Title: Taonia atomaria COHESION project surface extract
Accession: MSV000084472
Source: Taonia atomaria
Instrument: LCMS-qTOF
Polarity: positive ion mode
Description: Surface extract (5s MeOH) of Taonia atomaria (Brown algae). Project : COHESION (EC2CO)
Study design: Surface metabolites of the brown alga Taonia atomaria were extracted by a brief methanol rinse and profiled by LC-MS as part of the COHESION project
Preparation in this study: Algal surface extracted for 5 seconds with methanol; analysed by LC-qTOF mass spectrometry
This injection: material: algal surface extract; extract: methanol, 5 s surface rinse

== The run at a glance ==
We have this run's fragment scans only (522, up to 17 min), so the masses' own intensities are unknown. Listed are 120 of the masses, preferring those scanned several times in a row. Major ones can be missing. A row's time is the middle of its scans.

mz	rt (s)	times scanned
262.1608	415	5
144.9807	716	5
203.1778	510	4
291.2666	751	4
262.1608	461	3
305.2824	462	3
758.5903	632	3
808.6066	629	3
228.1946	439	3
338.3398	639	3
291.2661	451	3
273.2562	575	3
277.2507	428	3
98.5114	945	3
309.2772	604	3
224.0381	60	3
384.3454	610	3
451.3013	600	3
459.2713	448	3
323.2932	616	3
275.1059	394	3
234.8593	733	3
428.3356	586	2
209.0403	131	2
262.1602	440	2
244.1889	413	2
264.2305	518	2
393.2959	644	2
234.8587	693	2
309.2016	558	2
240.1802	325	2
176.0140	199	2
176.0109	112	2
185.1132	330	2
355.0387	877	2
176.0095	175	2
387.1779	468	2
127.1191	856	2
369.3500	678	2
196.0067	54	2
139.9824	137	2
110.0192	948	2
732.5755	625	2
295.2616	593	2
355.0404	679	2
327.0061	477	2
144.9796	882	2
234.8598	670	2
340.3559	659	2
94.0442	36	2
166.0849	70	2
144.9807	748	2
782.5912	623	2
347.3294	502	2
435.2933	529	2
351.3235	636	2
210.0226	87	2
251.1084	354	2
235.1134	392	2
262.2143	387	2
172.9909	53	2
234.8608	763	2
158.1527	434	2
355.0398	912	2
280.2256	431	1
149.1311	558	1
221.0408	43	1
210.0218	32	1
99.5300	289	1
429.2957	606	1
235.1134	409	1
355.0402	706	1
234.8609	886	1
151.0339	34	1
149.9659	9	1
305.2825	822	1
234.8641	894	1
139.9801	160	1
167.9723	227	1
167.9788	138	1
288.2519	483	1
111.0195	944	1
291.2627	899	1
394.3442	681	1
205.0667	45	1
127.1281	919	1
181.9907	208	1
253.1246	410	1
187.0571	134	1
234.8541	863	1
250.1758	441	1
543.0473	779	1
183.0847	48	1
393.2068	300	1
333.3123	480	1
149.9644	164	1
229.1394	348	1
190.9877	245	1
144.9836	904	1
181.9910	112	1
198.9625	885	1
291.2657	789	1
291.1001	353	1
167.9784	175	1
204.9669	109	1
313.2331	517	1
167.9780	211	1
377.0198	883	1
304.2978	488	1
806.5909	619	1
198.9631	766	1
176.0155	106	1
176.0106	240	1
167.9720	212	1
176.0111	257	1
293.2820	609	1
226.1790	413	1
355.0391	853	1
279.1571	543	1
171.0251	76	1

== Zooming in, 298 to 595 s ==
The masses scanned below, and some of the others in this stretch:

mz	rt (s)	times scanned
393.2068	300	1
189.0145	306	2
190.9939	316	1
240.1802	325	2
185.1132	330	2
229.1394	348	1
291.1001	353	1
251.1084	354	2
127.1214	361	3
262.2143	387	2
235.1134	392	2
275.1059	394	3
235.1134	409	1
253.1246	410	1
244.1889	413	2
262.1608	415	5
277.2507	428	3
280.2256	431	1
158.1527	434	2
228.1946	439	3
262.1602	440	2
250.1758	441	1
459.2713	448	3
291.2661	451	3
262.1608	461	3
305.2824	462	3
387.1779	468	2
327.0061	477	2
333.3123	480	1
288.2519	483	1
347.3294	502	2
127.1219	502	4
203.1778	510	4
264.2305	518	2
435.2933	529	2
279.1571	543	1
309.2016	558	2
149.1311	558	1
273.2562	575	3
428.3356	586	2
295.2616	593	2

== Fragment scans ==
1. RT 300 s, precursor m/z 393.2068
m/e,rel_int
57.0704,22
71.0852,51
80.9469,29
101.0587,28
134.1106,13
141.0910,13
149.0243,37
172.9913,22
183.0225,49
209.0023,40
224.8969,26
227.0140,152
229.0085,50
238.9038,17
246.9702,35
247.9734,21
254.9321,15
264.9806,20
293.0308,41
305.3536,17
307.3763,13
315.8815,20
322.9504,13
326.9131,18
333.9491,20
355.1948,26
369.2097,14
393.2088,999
Fragments with one fitting formula: 71.0852 C5H11+, 57.0704 C4H9+.

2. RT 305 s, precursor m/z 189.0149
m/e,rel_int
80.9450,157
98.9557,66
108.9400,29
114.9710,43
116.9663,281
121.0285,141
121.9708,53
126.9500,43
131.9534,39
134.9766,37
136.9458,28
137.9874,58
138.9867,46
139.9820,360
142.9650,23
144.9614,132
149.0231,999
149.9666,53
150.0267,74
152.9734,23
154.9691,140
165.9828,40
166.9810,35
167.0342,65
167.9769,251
Reads as inorganic or metal-containing ion.

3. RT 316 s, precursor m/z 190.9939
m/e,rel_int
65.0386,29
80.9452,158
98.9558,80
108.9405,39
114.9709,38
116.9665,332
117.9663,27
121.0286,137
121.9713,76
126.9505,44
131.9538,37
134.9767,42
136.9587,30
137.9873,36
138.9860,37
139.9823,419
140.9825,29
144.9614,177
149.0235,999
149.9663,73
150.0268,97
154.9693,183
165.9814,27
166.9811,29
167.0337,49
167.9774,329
Reads as inorganic or metal-containing ion.

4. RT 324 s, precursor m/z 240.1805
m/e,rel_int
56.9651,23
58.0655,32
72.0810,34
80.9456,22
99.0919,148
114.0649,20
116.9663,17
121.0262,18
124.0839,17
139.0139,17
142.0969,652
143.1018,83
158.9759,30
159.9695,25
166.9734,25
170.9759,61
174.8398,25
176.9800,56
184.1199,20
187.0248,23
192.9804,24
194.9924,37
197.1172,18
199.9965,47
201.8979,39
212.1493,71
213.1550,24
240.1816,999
Best ion formula, uncertain: C11H22N5O+.
Annotated peaks:
- 240.1816 C11H22N5O+ (precursor)
- 142.0969 C6H12N3O+
- 99.0919 C5H11N2+
- 72.0810 C4H10N+
- 58.0655 C3H8N+
Ranked candidates for C11H21N5O [M+H]+:
- 32% 4,6-bis(diethylamino)-1H-1,3,5-triazin-2-one, CCN(CC)c1nc(N(CC)CC)[nH]c(=O)n1
- 68% none of these

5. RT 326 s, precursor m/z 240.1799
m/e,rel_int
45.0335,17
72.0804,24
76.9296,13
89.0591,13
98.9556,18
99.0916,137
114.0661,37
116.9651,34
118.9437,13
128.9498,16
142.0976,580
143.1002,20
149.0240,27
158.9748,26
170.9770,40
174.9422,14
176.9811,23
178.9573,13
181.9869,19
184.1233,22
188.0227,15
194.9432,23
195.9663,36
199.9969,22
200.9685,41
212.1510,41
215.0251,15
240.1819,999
Formula candidates: C11H22N5O+ 0.12. Fragments with one fitting formula: 99.0916 C5H11N2+.

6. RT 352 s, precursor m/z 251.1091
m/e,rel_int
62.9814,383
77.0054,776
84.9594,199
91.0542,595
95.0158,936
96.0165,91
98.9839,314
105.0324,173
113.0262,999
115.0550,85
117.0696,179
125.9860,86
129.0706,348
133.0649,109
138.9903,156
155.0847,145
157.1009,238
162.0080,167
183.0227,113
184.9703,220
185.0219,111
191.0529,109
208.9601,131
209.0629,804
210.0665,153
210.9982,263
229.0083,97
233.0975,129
Neutral losses: C3H6 to 209.0629. Fragments with one fitting formula: 157.1009 C12H13+, 129.0706 C10H9+, 117.0696 C9H9+, 115.0550 C9H7+, 91.0542 C7H7+. Commonly read as 91.0542 (benzyl or tropylium), though other structures fit.

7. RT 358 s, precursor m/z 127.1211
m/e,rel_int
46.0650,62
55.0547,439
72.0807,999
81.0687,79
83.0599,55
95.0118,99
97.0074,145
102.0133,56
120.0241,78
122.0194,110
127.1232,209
C7H15N2+; most likely C7H14N2 as [M+H]+. No structure assigned.
Annotated peaks:
- 127.1232 C7H15N2+ (precursor)
- 83.0599 C4H7N2+
- 72.0807 C4H10N+
- 55.0547 C4H7+
- 46.0650 C2H8N+

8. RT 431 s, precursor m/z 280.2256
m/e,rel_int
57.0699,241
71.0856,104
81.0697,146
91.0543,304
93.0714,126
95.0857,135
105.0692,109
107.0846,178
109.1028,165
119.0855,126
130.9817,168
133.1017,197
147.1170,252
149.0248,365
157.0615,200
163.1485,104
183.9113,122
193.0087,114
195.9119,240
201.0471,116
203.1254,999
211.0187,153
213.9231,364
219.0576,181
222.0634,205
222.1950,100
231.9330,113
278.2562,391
Best ion formula, uncertain: C17H30NO2+. Much of the strong signal is not assigned to this ion.

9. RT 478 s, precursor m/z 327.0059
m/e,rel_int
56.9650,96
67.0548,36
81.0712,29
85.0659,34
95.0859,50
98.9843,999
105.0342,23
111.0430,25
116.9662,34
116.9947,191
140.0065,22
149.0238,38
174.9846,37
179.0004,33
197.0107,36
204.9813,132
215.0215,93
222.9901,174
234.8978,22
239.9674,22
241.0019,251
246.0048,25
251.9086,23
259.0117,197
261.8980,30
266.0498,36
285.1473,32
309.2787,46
Best ion formula, uncertain: C9H19Cl3O4P+.
Annotated peaks:
- 95.0859 C7H11+

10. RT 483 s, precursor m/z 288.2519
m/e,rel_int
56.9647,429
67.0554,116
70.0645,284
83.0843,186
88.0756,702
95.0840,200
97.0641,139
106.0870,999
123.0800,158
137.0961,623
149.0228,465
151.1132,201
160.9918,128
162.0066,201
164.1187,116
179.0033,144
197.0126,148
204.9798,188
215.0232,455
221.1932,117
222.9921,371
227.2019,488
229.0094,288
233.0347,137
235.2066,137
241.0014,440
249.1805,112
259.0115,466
[M+H]+ of C16H33NO3; a weak lead is Lauryl diethanolamide, CCCCCCCCCCCC(=O)N(CCO)CCO or something close to it.

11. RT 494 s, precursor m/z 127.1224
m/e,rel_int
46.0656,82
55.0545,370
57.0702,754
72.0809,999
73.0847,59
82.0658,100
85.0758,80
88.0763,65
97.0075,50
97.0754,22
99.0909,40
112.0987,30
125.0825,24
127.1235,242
C7H15N2+; most likely C7H14N2 as [M+H]+. No structure assigned.
Annotated peaks:
- 127.1235 C7H15N2+ (precursor)
- 85.0758 C4H9N2+
- 82.0658 C5H8N+
- 72.0809 C4H10N+
- 57.0702 C4H9+
- 55.0545 C4H7+
- 46.0656 C2H8N+

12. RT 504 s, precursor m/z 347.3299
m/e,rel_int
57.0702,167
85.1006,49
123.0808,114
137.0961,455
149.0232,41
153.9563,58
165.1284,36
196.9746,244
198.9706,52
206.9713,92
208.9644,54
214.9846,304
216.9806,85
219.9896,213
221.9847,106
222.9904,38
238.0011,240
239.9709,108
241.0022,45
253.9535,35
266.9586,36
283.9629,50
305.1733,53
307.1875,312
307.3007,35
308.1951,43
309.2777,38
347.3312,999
Fragments with one fitting formula: 123.0808 C8H11O+, 85.1006 C6H13+, 57.0702 C4H9+.

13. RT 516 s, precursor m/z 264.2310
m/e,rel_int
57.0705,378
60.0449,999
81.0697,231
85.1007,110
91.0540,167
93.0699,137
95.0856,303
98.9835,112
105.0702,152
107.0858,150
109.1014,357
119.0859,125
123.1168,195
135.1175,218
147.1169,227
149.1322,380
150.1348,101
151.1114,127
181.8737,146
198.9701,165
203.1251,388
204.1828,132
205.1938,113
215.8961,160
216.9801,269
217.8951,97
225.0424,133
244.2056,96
Best ion formula, uncertain: C17H30NO+.
Annotated peaks:
- 151.1114 C10H15O+
- 149.1322 C11H17+
- 147.1169 C11H15+
- 135.1175 C10H15+
- 123.1168 C9H15+
- 119.0859 C9H11+
- 109.1014 C8H13+
- 107.0858 C8H11+
- 105.0702 C8H9+
- 95.0856 C7H11+
- 93.0699 C7H9+
- 91.0540 C7H7+
- 85.1007 C6H13+
- 81.0697 C6H9+
- 60.0449 C2H6NO+
- 57.0705 C4H9+

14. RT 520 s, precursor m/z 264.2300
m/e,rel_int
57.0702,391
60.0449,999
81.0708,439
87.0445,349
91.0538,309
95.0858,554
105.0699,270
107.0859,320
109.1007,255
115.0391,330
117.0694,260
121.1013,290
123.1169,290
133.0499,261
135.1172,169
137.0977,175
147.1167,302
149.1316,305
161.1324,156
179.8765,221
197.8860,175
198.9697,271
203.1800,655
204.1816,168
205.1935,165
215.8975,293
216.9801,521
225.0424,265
Best ion formula, uncertain: C17H30NO+.
Annotated peaks:
- 203.1800 C15H23+
- 161.1324 C12H17+
- 149.1316 C11H17+
- 147.1167 C11H15+
- 135.1172 C10H15+
- 123.1169 C9H15+
- 121.1013 C9H13+
- 117.0694 C9H9+
- 109.1007 C8H13+
- 107.0859 C8H11+
- 105.0699 C8H9+
- 95.0858 C7H11+
- 91.0538 C7H7+
- 81.0708 C6H9+
- 60.0449 C2H6NO+
- 57.0702 C4H9+

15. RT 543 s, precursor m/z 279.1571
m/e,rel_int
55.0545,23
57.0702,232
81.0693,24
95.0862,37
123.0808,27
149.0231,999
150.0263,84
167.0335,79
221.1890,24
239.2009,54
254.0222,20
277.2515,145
[M+H]+ of C16H22O4; a weak lead is Dibutyl phthalate, CCCCOC(=O)c1ccccc1C(=O)OCCCC or something close to it.
Annotated peaks:
- 167.0335 C8H7O4+
- 149.0231 C8H5O3+
- 57.0702 C4H9+

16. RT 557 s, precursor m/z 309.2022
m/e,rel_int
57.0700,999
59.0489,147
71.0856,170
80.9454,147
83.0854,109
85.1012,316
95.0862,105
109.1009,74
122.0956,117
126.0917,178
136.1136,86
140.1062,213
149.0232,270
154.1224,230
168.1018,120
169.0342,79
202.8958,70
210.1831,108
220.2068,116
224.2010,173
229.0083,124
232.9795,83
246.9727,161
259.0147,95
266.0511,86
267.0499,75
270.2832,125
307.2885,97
Fragments with one fitting formula: 122.0956 C8H12N+, 109.1009 C8H13+, 95.0862 C7H11+, 85.1012 C6H13+, 83.0854 C6H11+, 71.0856 C5H11+, 59.0489 C3H7O+, 57.0700 C4H9+.

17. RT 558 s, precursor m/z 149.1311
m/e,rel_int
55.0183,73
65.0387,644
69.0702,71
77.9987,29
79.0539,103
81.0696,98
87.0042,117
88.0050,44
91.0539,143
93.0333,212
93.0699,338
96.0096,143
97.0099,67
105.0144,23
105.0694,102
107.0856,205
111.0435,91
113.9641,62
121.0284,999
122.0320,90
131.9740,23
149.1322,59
The ion is C11H17+.
Annotated peaks:
- 149.1322 C11H17+ (precursor)
- 107.0856 C8H11+
- 105.0694 C8H9+
- 93.0699 C7H9+
- 91.0539 C7H7+
- 81.0696 C6H9+
- 79.0539 C6H7+
- 69.0702 C5H9+
- 65.0387 C5H5+

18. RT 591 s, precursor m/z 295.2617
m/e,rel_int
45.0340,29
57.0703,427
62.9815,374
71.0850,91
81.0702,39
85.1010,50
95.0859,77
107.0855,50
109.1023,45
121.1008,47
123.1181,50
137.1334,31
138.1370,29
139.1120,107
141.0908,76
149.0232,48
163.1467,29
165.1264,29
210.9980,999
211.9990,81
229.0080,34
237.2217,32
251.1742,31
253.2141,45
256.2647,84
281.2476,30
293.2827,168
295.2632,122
Fragments with one fitting formula: 139.1120 C9H15O+, 107.0855 C8H11+, 95.0859 C7H11+, 71.0850 C5H11+, 57.0703 C4H9+.

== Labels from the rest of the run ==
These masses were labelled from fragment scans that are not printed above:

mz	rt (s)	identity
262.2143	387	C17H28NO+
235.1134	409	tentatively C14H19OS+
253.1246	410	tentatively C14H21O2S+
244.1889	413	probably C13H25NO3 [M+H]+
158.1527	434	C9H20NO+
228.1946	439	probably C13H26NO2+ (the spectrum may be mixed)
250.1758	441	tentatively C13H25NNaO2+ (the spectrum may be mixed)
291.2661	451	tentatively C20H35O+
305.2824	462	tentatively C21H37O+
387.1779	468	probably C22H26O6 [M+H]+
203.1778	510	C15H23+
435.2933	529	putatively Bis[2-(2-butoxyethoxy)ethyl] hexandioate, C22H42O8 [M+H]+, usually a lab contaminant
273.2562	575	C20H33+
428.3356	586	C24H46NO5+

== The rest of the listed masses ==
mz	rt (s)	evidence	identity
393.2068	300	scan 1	no label
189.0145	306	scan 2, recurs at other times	probably an inorganic or metal-containing ion (perhaps background, or a peak's tail)
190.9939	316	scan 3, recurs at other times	probably an inorganic or metal-containing ion (perhaps background, or a peak's tail)
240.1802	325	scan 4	tentatively C11H22N5O+
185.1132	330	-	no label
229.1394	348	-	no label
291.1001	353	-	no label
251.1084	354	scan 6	no label
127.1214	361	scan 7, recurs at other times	probably C7H14N2 [M+H]+ (perhaps background, or a peak's tail)
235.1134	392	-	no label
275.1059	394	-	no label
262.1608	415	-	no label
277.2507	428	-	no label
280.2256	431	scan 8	tentatively C17H30NO2+ (the spectrum may be mixed)
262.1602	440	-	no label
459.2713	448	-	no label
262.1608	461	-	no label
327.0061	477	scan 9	tentatively C9H19Cl3O4P+
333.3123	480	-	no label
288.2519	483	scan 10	tentatively Lauryl diethanolamide or an isomer, C16H33NO3 [M+H]+, usually a lab contaminant
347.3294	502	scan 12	no label
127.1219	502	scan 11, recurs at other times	probably C7H14N2 [M+H]+ (perhaps background, or a peak's tail)
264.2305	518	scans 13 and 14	tentatively C17H30NO+
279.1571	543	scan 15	tentatively Dibutyl phthalate or an isomer, C16H22O4 [M+H]+, usually a lab contaminant
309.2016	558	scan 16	no label
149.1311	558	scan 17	C11H17+
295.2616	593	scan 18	no label